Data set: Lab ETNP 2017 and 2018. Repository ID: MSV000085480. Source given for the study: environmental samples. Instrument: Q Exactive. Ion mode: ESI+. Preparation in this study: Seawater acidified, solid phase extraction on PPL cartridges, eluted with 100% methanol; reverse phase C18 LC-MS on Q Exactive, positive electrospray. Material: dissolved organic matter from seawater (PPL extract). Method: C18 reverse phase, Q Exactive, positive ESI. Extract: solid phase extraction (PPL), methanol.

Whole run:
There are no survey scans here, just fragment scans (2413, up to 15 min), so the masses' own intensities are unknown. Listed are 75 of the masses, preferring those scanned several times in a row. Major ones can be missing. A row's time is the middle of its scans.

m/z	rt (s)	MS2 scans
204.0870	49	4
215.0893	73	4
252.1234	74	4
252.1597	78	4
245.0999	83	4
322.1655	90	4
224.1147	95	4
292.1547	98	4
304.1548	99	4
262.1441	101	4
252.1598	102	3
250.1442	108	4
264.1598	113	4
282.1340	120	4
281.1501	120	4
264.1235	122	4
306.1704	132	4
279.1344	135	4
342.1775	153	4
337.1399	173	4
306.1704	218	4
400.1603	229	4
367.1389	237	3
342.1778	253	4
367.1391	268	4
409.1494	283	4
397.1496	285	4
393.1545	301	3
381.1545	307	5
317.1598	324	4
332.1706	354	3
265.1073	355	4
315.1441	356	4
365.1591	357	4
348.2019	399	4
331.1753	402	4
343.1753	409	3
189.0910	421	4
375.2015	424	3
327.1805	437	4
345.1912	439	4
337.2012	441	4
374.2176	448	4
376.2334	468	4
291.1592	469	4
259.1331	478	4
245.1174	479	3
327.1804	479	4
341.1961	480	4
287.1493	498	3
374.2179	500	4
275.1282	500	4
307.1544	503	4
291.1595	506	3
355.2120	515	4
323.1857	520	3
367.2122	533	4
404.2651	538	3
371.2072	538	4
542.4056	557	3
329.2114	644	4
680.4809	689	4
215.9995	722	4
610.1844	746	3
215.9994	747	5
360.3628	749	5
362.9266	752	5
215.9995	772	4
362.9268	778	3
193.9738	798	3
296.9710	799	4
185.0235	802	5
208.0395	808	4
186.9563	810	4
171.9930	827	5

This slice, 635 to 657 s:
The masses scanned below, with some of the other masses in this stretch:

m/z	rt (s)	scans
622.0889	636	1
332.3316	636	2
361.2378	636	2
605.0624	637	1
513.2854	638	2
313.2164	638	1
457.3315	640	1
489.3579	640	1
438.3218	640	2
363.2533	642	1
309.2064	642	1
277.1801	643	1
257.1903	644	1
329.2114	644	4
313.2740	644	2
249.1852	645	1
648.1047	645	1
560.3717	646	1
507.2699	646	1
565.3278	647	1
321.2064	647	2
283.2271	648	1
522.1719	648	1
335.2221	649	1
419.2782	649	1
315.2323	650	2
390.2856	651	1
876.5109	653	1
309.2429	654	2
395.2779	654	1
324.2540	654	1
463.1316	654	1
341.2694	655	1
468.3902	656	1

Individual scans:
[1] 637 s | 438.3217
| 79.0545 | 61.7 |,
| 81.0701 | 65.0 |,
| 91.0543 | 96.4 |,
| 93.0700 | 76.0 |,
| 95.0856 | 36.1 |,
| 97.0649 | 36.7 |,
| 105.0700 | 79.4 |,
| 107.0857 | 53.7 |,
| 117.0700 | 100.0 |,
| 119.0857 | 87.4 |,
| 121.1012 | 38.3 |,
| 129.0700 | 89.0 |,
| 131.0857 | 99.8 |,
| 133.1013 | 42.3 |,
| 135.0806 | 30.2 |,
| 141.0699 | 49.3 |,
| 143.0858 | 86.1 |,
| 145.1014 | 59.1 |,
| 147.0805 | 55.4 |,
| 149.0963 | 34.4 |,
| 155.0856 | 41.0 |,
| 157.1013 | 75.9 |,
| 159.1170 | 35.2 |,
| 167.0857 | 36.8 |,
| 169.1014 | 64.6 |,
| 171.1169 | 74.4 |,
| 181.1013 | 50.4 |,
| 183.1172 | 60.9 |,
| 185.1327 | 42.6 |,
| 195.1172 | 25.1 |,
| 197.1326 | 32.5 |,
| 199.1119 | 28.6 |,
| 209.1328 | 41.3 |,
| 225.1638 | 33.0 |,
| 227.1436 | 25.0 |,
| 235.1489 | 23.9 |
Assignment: Composition C25H44NO5+; not identified further.
Fragment ions:
- 79.0545 C6H7+
- 81.0701 C6H9+
- 91.0543 C7H7+
- 93.0700 C7H9+
- 95.0856 C7H11+
- 97.0649 C6H9O+
- 105.0700 C8H9+
- 107.0857 C8H11+
- 117.0700 C9H9+
- 119.0857 C9H11+
- 121.1012 C9H13+
- 129.0700 C10H9+
- 131.0857 C10H11+
- 133.1013 C10H13+
- 135.0806 C9H11O+
- 141.0699 C11H9+
- 143.0858 C11H11+
- 145.1014 C11H13+
- 147.0805 C10H11O+
- 149.0963 C10H13O+
- 155.0856 C12H11+
- 157.1013 C12H13+
- 159.1170 C12H15+
- 167.0857 C13H11+
- 169.1014 C13H13+
- 171.1169 C13H15+
- 181.1013 C14H13+
- 183.1172 C14H15+
- 185.1327 C14H17+
- 195.1172 C15H15+
- 197.1326 C15H17+
- 199.1119 C14H15O+
- 209.1328 C16H17+
- 225.1638 C17H21+
- 227.1436 C16H19O+
- 235.1489 C18H19+

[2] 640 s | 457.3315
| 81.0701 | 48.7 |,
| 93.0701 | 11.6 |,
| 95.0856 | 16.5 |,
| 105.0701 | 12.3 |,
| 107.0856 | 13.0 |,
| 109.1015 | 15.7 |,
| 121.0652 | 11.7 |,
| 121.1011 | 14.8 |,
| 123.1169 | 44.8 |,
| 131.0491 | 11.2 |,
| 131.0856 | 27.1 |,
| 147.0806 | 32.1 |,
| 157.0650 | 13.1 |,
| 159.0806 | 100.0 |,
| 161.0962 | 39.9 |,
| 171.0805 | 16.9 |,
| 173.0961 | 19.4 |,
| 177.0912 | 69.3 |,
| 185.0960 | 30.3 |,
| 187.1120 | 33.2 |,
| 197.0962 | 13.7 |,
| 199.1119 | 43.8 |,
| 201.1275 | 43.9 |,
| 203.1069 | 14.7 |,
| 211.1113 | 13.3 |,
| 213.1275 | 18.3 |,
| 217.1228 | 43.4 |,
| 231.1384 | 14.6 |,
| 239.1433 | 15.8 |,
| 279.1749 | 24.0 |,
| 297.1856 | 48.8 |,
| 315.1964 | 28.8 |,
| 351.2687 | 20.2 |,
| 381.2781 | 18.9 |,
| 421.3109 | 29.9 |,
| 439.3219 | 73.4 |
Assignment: Composition C29H45O4+; not identified further.
Fragment ions:
- 81.0701 C6H9+
- 93.0701 C7H9+
- 95.0856 C7H11+
- 105.0701 C8H9+
- 107.0856 C8H11+
- 109.1015 C8H13+
- 121.0652 C8H9O+
- 121.1011 C9H13+
- 123.1169 C9H15+
- 131.0491 C9H7O+
- 131.0856 C10H11+
- 147.0806 C10H11O+
- 157.0650 C11H9O+
- 159.0806 C11H11O+
- 161.0962 C11H13O+
- 171.0805 C12H11O+
- 173.0961 C12H13O+
- 177.0912 C11H13O2+
- 185.0960 C13H13O+
- 187.1120 C13H15O+
- 197.0962 C14H13O+
- 199.1119 C14H15O+
- 201.1275 C14H17O+
- 203.1069 C13H15O2+
- 211.1113 C15H15O+
- 213.1275 C15H17O+
- 217.1228 C14H17O2+
- 231.1384 C15H19O2+
- 239.1433 C17H19O+
- 297.1856 C20H25O2+ (loss of C9H20O2)
- 315.1964 C20H27O3+ (loss of C9H18O)
- 351.2687 C25H35O+ (loss of C4H10O3)
- 381.2781 C26H37O2+ (loss of C3H8O2)
- 421.3109 C29H41O2+ (loss of 2 H2O)
- 439.3219 C29H43O3+ (loss of H2O)

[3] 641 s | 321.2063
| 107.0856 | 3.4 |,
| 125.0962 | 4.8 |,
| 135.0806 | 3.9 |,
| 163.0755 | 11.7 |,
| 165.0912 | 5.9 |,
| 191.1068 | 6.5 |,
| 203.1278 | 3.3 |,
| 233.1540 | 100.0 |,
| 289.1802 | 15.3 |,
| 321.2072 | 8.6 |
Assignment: Composition C19H29O4+; not identified further.
Fragment ions:
- 125.0962 C8H13O+ (loss of C11H16O3)
- 163.0755 C10H11O2+ (loss of C9H18O2)
- 165.0912 C10H13O2+ (loss of C9H16O2)
- 191.1068 C12H15O2+ (loss of C7H14O2)
- 233.1540 C15H21O2+ (loss of C4H8O2)
- 289.1802 C18H25O3+ (loss of CH4O)
- 321.2072 C19H29O4+ precursor

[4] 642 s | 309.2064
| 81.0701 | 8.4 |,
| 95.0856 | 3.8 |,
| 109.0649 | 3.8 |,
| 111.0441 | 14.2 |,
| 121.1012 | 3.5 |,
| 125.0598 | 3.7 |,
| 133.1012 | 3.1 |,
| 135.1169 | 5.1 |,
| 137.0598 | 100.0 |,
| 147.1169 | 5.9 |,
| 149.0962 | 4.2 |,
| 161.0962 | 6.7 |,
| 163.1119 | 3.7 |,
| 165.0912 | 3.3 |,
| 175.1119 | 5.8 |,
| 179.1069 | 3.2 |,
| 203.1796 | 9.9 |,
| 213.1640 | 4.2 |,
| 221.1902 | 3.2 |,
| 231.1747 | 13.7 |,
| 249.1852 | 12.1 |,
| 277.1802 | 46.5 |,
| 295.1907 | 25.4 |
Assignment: Composition C18H29O4+; not identified further.
Fragment ions:
- 81.0701 C6H9+
- 111.0441 C6H7O2+ (loss of C12H22O2)
- 135.1169 C10H15+ (loss of C8H14O4)
- 137.0598 C8H9O2+ (loss of C10H20O2)
- 147.1169 C11H15+ (loss of C7H14O4)
- 149.0962 C10H13O+ (loss of C8H16O3)
- 161.0962 C11H13O+ (loss of C7H16O3)
- 175.1119 C12H15O+ (loss of C6H14O3)
- 203.1796 C15H23+ (loss of C3H6O4)
- 213.1640 C16H21+
- 231.1747 C16H23O+ (loss of C2H6O3)
- 249.1852 C16H25O2+ (loss of C2H4O2)
- 277.1802 C17H25O3+ (loss of CH4O)
- 295.1907 C17H27O4+ (loss of CH2)

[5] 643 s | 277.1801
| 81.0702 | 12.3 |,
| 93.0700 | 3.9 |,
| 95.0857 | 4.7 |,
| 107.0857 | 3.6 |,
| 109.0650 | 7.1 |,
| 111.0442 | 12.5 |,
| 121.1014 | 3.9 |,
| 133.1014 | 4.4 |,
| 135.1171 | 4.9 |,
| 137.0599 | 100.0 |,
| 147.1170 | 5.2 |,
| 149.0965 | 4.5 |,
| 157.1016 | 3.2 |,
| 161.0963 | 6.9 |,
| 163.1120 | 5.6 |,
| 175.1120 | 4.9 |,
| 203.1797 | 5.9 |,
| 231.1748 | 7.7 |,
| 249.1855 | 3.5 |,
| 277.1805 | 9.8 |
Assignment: Composition C17H25O3+; not identified further.
Fragment ions:
- 81.0702 C6H9+ (loss of C11H16O3)
- 95.0857 C7H11+ (loss of C10H14O3)
- 109.0650 C7H9O+ (loss of C10H16O2)
- 111.0442 C6H7O2+ (loss of C11H18O)
- 133.1014 C10H13+ (loss of C7H12O3)
- 135.1171 C10H15+ (loss of C7H10O3)
- 137.0599 C8H9O2+ (loss of C9H16O)
- 147.1170 C11H15+ (loss of C6H10O3)
- 149.0965 C10H13O+ (loss of C7H12O2)
- 161.0963 C11H13O+ (loss of C6H12O2)
- 163.1120 C11H15O+ (loss of C6H10O2)
- 175.1120 C12H15O+ (loss of C5H10O2)
- 203.1797 C15H23+ (loss of C2H2O3)
- 231.1748 C16H23O+ (loss of CH2O2)
- 277.1805 C17H25O3+ precursor

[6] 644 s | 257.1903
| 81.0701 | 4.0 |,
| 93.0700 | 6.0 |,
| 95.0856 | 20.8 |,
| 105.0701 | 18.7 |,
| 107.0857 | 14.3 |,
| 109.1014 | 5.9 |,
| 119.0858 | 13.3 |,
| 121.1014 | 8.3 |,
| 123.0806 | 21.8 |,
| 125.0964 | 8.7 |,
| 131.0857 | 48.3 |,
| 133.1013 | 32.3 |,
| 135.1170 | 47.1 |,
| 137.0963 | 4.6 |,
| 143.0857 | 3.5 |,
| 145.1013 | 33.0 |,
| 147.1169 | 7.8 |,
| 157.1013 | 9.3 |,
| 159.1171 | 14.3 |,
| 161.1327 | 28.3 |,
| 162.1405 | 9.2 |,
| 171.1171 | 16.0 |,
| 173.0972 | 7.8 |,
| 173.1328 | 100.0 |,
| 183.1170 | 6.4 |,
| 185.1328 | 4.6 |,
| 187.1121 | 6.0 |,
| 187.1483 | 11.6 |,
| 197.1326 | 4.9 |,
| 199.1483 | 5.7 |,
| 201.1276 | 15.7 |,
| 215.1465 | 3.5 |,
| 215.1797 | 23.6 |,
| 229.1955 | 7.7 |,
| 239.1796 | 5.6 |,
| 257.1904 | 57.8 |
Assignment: Composition C18H25O+; not identified further.
Fragment ions:
- 93.0700 C7H9+ (loss of C11H16O)
- 95.0856 C7H11+ (loss of C11H14O)
- 105.0701 C8H9+ (loss of C10H16O)
- 107.0857 C8H11+ (loss of C10H14O)
- 109.1014 C8H13+ (loss of C10H12O)
- 119.0858 C9H11+ (loss of C9H14O)
- 121.1014 C9H13+ (loss of C9H12O)
- 123.0806 C8H11O+ (loss of C10H14)
- 125.0964 C8H13O+ (loss of C10H12)
- 131.0857 C10H11+ (loss of C8H14O)
- 133.1013 C10H13+ (loss of C8H12O)
- 135.1170 C10H15+ (loss of C8H10O)
- 137.0963 C9H13O+ (loss of C9H12)
- 145.1013 C11H13+ (loss of C7H12O)
- 147.1169 C11H15+ (loss of C7H10O)
- 157.1013 C12H13+ (loss of C6H12O)
- 159.1171 C12H15+ (loss of C6H10O)
- 161.1327 C12H17+ (loss of C6H8O)
- 171.1171 C13H15+ (loss of C5H10O)
- 173.0972 C12H13O+ (loss of C6H12)
- 173.1328 C13H17+ (loss of C5H8O)
- 183.1170 C14H15+ (loss of C4H10O)
- 185.1328 C14H17+ (loss of C4H8O)
- 187.1121 C13H15O+ (loss of C5H10)
- 187.1483 C14H19+ (loss of C4H6O)
- 197.1326 C15H17+ (loss of C3H8O)
- 199.1483 C15H19+ (loss of C3H6O)
- 201.1276 C14H17O+ (loss of C4H8)
- 215.1797 C16H23+ (loss of C2H2O)
- 229.1955 C17H25+ (loss of CO)
- 239.1796 C18H23+ (loss of H2O)
- 257.1904 C18H25O+ precursor

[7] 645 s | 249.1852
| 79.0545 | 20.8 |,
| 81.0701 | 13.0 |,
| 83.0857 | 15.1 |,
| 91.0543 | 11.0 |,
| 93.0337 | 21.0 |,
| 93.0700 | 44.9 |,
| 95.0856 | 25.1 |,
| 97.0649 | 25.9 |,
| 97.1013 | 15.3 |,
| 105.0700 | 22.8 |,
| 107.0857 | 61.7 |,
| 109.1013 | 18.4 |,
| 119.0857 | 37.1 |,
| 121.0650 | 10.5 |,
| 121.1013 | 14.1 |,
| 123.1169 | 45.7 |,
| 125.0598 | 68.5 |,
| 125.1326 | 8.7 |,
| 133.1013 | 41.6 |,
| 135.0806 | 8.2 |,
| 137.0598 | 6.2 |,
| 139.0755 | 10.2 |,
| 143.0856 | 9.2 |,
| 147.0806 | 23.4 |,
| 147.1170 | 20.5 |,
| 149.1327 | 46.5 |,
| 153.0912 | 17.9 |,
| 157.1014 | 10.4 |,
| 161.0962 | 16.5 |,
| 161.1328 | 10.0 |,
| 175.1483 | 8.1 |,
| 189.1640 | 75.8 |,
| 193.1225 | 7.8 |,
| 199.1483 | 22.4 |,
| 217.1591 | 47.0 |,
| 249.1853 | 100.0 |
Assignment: Composition C16H25O2+; not identified further.
Fragment ions:
- 79.0545 C6H7+ (loss of C10H18O2)
- 81.0701 C6H9+ (loss of C10H16O2)
- 83.0857 C6H11+ (loss of C10H14O2)
- 91.0543 C7H7+ (loss of C9H18O2)
- 93.0337 C6H5O+ (loss of C10H20O)
- 93.0700 C7H9+ (loss of C9H16O2)
- 95.0856 C7H11+ (loss of C9H14O2)
- 97.0649 C6H9O+ (loss of C10H16O)
- 97.1013 C7H13+ (loss of C9H12O2)
- 105.0700 C8H9+ (loss of C8H16O2)
- 107.0857 C8H11+ (loss of C8H14O2)
- 109.1013 C8H13+ (loss of C8H12O2)
- 119.0857 C9H11+ (loss of C7H14O2)
- 121.0650 C8H9O+ (loss of C8H16O)
- 121.1013 C9H13+ (loss of C7H12O2)
- 123.1169 C9H15+ (loss of C7H10O2)
- 125.0598 C7H9O2+ (loss of C9H16)
- 125.1326 C9H17+ (loss of C7H8O2)
- 133.1013 C10H13+ (loss of C6H12O2)
- 135.0806 C9H11O+ (loss of C7H14O)
- 137.0598 C8H9O2+ (loss of C8H16)
- 139.0755 C8H11O2+ (loss of C8H14)
- 147.0806 C10H11O+ (loss of C6H14O)
- 147.1170 C11H15+ (loss of C5H10O2)
- 149.1327 C11H17+ (loss of C5H8O2)
- 153.0912 C9H13O2+ (loss of C7H12)
- 161.0962 C11H13O+ (loss of C5H12O)
- 161.1328 C12H17+ (loss of C4H8O2)
- 175.1483 C13H19+ (loss of C3H6O2)
- 189.1640 C14H21+ (loss of C2H4O2)
- 193.1225 C12H17O2+ (loss of C4H8)
- 199.1483 C15H19+
- 217.1591 C15H21O+ (loss of CH4O)
- 249.1853 C16H25O2+ precursor

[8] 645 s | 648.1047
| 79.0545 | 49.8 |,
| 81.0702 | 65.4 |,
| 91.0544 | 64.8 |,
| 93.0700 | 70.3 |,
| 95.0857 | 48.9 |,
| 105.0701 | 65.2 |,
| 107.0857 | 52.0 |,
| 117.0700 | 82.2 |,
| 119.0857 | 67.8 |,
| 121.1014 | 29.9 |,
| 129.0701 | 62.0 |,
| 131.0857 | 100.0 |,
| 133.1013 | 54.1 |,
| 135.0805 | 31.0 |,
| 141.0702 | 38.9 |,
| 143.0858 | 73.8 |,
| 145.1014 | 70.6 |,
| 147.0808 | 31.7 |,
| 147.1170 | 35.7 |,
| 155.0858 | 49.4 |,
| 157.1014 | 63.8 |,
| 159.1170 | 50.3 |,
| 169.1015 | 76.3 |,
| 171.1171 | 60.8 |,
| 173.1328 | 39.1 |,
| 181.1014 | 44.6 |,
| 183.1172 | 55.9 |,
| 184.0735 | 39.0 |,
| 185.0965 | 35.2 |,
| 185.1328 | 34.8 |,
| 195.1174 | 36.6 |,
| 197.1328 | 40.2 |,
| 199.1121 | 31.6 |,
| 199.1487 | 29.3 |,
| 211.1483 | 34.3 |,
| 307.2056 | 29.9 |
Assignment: Formula candidates: C24H26NO20+, score 0.75. If C24H26NO20+: assigned product ions: 211.1483 C16H19+, 199.1487 C15H19+, 199.1121 C14H15O+, 197.1328 C15H17+, 195.1174 C15H15+, 185.1328 C14H17+, 185.0965 C13H13O+, 183.1172 C14H15+, 181.1014 C14H13+, 173.1328 C13H17+, 171.1171 C13H15+, 169.1015 C13H13+, 159.1170 C12H15+, 157.1014 C12H13+, 155.0858 C12H11+, 147.1170 C11H15+, 147.0808 C10H11O+, 145.1014 C11H13+, 143.0858 C11H11+, 141.0702 C11H9+, 135.0805 C9H11O+, 133.1013 C10H13+, 131.0857 C10H11+, 129.0701 C10H9+, 121.1014 C9H13+, 119.0857 C9H11+, 117.0700 C9H9+, 107.0857 C8H11+, 105.0701 C8H9+, 95.0857 C7H11+, 93.0700 C7H9+, 91.0544 C7H7+, 81.0702 C6H9+, 79.0545 C6H7+.

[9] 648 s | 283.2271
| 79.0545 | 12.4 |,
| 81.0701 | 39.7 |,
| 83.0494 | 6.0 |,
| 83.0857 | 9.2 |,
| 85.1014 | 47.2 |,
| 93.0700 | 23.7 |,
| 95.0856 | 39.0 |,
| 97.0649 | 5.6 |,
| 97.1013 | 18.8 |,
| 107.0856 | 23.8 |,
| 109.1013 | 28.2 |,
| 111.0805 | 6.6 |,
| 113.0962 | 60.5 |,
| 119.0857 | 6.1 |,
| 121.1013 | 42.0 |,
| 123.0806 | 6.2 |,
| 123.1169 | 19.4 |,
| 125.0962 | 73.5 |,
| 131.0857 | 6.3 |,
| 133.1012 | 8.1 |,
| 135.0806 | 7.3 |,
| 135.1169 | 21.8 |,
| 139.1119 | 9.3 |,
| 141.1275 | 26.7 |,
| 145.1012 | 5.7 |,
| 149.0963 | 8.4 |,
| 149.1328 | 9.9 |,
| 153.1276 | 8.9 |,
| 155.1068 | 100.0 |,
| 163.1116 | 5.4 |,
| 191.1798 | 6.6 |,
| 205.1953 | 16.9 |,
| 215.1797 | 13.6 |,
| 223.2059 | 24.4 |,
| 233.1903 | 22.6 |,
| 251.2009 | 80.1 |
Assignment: Composition C17H31O3+; not identified further.
Fragment ions:
- 79.0545 C6H7+
- 81.0701 C6H9+
- 83.0494 C5H7O+
- 83.0857 C6H11+
- 85.1014 C6H13+ (loss of C11H18O3)
- 93.0700 C7H9+ (loss of C10H22O3)
- 95.0856 C7H11+ (loss of C10H20O3)
- 97.0649 C6H9O+ (loss of C11H22O2)
- 97.1013 C7H13+ (loss of C10H18O3)
- 107.0856 C8H11+ (loss of C9H20O3)
- 109.1013 C8H13+ (loss of C9H18O3)
- 111.0805 C7H11O+ (loss of C10H20O2)
- 113.0962 C7H13O+ (loss of C10H18O2)
- 119.0857 C9H11+
- 121.1013 C9H13+ (loss of C8H18O3)
- 123.0806 C8H11O+ (loss of C9H20O2)
- 123.1169 C9H15+ (loss of C8H16O3)
- 125.0962 C8H13O+ (loss of C9H18O2)
- 131.0857 C10H11+
- 133.1012 C10H13+
- 135.0806 C9H11O+
- 135.1169 C10H15+ (loss of C7H16O3)
- 139.1119 C9H15O+ (loss of C8H16O2)
- 141.1275 C9H17O+ (loss of C8H14O2)
- 145.1012 C11H13+
- 149.0963 C10H13O+
- 149.1328 C11H17+ (loss of C6H14O3)
- 153.1276 C10H17O+ (loss of C7H14O2)
- 155.1068 C9H15O2+ (loss of C8H16O)
- 191.1798 C14H23+ (loss of C3H8O3)
- 205.1953 C15H25+ (loss of C2H6O3)
- 215.1797 C16H23+
- 223.2059 C15H27O+ (loss of C2H4O2)
- 233.1903 C16H25O+
- 251.2009 C16H27O2+ (loss of CH4O)

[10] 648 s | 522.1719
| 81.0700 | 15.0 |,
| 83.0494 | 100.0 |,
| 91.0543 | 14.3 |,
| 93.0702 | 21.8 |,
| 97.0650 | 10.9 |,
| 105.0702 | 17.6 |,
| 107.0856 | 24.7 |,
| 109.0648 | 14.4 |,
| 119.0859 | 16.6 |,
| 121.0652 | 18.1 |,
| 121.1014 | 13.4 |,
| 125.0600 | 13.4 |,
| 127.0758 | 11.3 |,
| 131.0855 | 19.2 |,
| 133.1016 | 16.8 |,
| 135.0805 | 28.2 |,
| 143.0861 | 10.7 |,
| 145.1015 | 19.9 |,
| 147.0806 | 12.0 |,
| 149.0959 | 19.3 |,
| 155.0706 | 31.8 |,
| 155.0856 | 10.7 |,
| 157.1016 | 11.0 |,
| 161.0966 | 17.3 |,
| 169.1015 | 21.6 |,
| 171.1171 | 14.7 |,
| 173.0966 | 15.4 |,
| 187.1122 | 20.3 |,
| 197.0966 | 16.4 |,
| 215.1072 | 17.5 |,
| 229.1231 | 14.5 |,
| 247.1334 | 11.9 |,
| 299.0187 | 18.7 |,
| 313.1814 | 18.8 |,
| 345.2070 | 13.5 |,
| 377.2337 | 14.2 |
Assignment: Low-mass fragments fit 171.1171 C13H15+, 169.1015 C13H13+, 157.1016 C12H13+, 155.0856 C12H11+, 155.0706 C8H11O3+, 149.0959 C10H13O+, 145.1015 C11H13+, 143.0861 C11H11+, 135.0805 C9H11O+, 133.1016 C10H13+, 131.0855 C10H11+, 127.0758 C7H11O2+, 125.0600 C7H9O2+, 121.1014 C9H13+, 121.0652 C8H9O+, 119.0859 C9H11+, 109.0648 C7H9O+, 107.0856 C8H11+, 105.0702 C8H9+, 97.0650 C6H9O+, 93.0702 C7H9+, 91.0543 C7H7+, 83.0494 C5H7O+, 81.0700 C6H9+. Formula candidates: C23H28N3O11+, score 0.43.

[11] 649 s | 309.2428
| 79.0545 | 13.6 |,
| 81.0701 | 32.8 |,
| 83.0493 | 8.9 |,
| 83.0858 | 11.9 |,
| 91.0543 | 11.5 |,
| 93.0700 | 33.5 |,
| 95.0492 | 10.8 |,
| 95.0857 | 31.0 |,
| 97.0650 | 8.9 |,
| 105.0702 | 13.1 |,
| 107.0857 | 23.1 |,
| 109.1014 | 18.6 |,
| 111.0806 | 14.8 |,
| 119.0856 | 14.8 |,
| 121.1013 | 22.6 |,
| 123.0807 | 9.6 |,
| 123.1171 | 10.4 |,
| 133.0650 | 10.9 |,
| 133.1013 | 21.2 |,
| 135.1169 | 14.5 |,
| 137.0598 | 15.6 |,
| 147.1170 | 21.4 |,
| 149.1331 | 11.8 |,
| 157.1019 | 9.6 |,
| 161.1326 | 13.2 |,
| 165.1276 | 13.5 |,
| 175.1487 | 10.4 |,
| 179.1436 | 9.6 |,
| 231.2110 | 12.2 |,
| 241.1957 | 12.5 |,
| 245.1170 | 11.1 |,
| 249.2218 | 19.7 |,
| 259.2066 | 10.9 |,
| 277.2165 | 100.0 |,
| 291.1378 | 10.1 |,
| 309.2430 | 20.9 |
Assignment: Composition C19H33O3+; not identified further. Class: Fatty Acyls.
Fragment ions:
- 79.0545 C6H7+
- 81.0701 C6H9+
- 83.0493 C5H7O+
- 83.0858 C6H11+
- 91.0543 C7H7+
- 93.0700 C7H9+
- 95.0492 C6H7O+
- 95.0857 C7H11+
- 97.0650 C6H9O+
- 105.0702 C8H9+
- 107.0857 C8H11+
- 109.1014 C8H13+
- 111.0806 C7H11O+ (loss of C12H22O2)
- 119.0856 C9H11+ (loss of C10H22O3)
- 121.1013 C9H13+ (loss of C10H20O3)
- 123.0807 C8H11O+ (loss of C11H22O2)
- 123.1171 C9H15+ (loss of C10H18O3)
- 133.0650 C9H9O+
- 133.1013 C10H13+ (loss of C9H20O3)
- 135.1169 C10H15+ (loss of C9H18O3)
- 137.0598 C8H9O2+ (loss of C11H24O)
- 147.1170 C11H15+ (loss of C8H18O3)
- 149.1331 C11H17+ (loss of C8H16O3)
- 157.1019 C12H13+
- 161.1326 C12H17+ (loss of C7H16O3)
- 165.1276 C11H17O+ (loss of C8H16O2)
- 175.1487 C13H19+ (loss of C6H14O3)
- 179.1436 C12H19O+ (loss of C7H14O2)
- 231.2110 C17H27+ (loss of C2H6O3)
- 241.1957 C18H25+
- 249.2218 C17H29O+ (loss of C2H4O2)
- 259.2066 C18H27O+
- 277.2165 C18H29O2+ (loss of CH4O)
- 309.2430 C19H33O3+ precursor

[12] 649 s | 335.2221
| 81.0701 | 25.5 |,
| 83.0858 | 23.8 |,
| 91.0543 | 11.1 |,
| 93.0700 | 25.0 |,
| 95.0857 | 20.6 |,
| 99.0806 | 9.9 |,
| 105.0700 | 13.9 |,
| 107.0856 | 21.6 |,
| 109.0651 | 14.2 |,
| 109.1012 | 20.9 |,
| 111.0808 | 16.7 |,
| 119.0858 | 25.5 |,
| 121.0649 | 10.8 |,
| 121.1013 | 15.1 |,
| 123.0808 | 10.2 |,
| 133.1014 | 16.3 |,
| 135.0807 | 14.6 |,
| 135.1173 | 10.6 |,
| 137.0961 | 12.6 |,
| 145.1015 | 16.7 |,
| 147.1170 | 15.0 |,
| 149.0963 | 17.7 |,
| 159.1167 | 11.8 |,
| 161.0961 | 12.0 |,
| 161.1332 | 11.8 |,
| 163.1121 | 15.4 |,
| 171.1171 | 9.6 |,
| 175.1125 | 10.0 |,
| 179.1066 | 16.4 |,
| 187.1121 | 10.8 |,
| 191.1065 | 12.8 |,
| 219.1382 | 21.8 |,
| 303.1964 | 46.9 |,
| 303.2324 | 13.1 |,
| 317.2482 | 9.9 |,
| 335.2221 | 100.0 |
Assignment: Composition C20H31O4+; not identified further.
Fragment ions:
- 81.0701 C6H9+
- 83.0858 C6H11+
- 91.0543 C7H7+
- 93.0700 C7H9+
- 95.0857 C7H11+
- 99.0806 C6H11O+
- 105.0700 C8H9+
- 107.0856 C8H11+
- 109.0651 C7H9O+
- 109.1012 C8H13+
- 111.0808 C7H11O+
- 119.0858 C9H11+
- 121.0649 C8H9O+
- 121.1013 C9H13+
- 123.0808 C8H11O+
- 133.1014 C10H13+
- 135.0807 C9H11O+
- 135.1173 C10H15+
- 137.0961 C9H13O+ (loss of C11H18O3)
- 145.1015 C11H13+ (loss of C9H18O4)
- 147.1170 C11H15+ (loss of C9H16O4)
- 149.0963 C10H13O+ (loss of C10H18O3)
- 159.1167 C12H15+ (loss of C8H16O4)
- 161.0961 C11H13O+ (loss of C9H18O3)
- 161.1332 C12H17+ (loss of C8H14O4)
- 163.1121 C11H15O+ (loss of C9H16O3)
- 171.1171 C13H15+ (loss of C7H16O4)
- 175.1125 C12H15O+ (loss of C8H16O3)
- 179.1066 C11H15O2+ (loss of C9H16O2)
- 187.1121 C13H15O+ (loss of C7H16O3)
- 191.1065 C12H15O2+ (loss of C8H16O2)
- 219.1382 C14H19O2+ (loss of C6H12O2)
- 303.1964 C19H27O3+ (loss of CH4O)
- 335.2221 C20H31O4+ precursor

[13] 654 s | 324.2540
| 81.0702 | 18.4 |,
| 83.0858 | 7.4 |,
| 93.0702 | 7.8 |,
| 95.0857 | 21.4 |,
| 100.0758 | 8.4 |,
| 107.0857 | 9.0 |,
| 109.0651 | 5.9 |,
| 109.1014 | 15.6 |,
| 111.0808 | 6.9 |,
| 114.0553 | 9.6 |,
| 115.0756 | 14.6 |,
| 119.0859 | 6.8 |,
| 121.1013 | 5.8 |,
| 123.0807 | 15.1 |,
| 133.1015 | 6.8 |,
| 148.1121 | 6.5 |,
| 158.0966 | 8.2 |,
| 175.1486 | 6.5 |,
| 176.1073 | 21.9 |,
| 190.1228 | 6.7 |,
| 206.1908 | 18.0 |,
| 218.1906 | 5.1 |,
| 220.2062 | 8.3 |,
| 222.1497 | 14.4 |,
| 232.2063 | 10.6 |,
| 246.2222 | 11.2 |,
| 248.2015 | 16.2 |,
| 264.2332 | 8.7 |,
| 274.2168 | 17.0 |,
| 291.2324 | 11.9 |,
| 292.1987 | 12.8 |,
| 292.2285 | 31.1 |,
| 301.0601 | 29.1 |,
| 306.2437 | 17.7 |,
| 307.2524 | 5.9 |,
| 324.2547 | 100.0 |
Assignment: Composition C19H34NO3+; not identified further.
Fragment ions:
- 81.0702 C6H9+
- 83.0858 C6H11+
- 93.0702 C7H9+
- 95.0857 C7H11+
- 100.0758 C5H10NO+
- 107.0857 C8H11+
- 109.0651 C7H9O+
- 109.1014 C8H13+
- 111.0808 C7H11O+
- 114.0553 C5H8NO2+
- 115.0756 C6H11O2+
- 119.0859 C9H11+
- 121.1013 C9H13+
- 123.0807 C8H11O+
- 133.1015 C10H13+ (loss of C9H21NO3)
- 148.1121 C10H14N+ (loss of C9H20O3)
- 158.0966 C11H12N+
- 175.1486 C13H19+ (loss of C6H15NO3)
- 176.1073 C11H14NO+
- 206.1908 C14H24N+ (loss of C5H10O3)
- 218.1906 C15H24N+ (loss of C4H10O3)
- 220.2062 C15H26N+ (loss of C4H8O3)
- 222.1497 C13H20NO2+ (loss of C6H14O)
- 232.2063 C16H26N+ (loss of C3H8O3)
- 246.2222 C17H28N+ (loss of C2H6O3)
- 248.2015 C16H26NO+ (loss of C3H8O2)
- 264.2332 C17H30NO+ (loss of C2H4O2)
- 274.2168 C18H28NO+
- 292.2285 C18H30NO2+ (loss of CH4O)
- 306.2437 C19H32NO2+ (loss of H2O)
- 324.2547 C19H34NO3+ precursor

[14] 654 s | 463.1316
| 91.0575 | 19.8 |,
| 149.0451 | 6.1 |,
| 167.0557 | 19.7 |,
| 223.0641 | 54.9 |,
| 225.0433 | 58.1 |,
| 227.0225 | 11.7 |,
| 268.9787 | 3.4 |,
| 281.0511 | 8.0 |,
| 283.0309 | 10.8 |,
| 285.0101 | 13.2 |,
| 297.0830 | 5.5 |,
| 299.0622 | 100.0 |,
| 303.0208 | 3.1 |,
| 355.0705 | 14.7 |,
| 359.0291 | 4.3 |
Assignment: Reads as siloxane background ion.

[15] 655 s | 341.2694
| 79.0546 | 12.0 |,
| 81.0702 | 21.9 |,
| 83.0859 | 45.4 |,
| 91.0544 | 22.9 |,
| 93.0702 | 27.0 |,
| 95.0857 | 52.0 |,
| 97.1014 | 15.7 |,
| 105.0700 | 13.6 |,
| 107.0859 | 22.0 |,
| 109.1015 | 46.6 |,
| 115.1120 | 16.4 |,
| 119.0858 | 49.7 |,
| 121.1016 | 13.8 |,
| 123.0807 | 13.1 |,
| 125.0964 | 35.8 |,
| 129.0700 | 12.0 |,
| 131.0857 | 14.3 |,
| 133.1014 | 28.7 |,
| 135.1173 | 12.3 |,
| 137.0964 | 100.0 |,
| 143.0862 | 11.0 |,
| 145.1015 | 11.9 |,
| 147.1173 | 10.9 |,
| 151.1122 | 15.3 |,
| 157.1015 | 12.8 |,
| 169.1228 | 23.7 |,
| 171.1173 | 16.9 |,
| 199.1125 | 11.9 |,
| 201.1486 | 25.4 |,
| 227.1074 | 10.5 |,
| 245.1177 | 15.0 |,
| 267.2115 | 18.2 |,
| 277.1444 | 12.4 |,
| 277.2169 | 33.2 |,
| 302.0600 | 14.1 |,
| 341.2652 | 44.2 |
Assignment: Composition C20H37O4+; not identified further.
Fragment ions:
- 79.0546 C6H7+
- 81.0702 C6H9+
- 83.0859 C6H11+
- 91.0544 C7H7+
- 93.0702 C7H9+
- 95.0857 C7H11+
- 97.1014 C7H13+
- 105.0700 C8H9+
- 107.0859 C8H11+
- 109.1015 C8H13+
- 115.1120 C7H15O+
- 119.0858 C9H11+
- 121.1016 C9H13+
- 123.0807 C8H11O+
- 125.0964 C8H13O+
- 129.0700 C10H9+
- 131.0857 C10H11+
- 133.1014 C10H13+
- 135.1173 C10H15+
- 137.0964 C9H13O+
- 143.0862 C11H11+
- 145.1015 C11H13+
- 147.1173 C11H15+
- 151.1122 C10H15O+ (loss of C10H22O3)
- 157.1015 C12H13+
- 169.1228 C10H17O2+ (loss of C10H20O2)
- 171.1173 C13H15+
- 201.1486 C11H21O3+ (loss of C9H16O)
- 277.2169 C18H29O2+
- 341.2652 C20H37O4+ precursor

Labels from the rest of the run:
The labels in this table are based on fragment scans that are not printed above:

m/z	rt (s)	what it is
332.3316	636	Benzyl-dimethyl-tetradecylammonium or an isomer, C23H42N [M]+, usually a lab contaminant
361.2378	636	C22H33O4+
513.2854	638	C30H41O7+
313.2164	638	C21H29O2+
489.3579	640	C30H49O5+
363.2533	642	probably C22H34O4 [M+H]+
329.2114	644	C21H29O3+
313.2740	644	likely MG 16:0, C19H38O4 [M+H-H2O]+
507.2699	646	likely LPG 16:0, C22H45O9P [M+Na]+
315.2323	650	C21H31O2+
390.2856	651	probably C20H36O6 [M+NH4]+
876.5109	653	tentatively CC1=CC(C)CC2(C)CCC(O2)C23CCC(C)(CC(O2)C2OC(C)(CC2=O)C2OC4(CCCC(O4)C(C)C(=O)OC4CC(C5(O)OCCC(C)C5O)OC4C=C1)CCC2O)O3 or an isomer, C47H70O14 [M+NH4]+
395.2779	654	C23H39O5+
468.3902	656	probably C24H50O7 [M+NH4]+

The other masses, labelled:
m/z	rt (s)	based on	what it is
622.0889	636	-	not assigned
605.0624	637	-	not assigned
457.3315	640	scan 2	C29H45O4+
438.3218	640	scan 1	C25H44NO5+
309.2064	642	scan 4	C18H29O4+
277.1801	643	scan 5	C17H25O3+
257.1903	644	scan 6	C18H25O+
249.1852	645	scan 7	C16H25O2+
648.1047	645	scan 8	not assigned
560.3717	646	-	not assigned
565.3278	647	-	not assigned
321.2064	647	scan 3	C19H29O4+
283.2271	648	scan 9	C17H31O3+
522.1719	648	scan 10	not assigned
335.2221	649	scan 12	C20H31O4+
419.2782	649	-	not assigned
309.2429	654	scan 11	C19H33O3+
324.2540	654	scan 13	C19H34NO3+
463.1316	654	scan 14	probably a siloxane background ion
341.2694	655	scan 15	C20H37O4+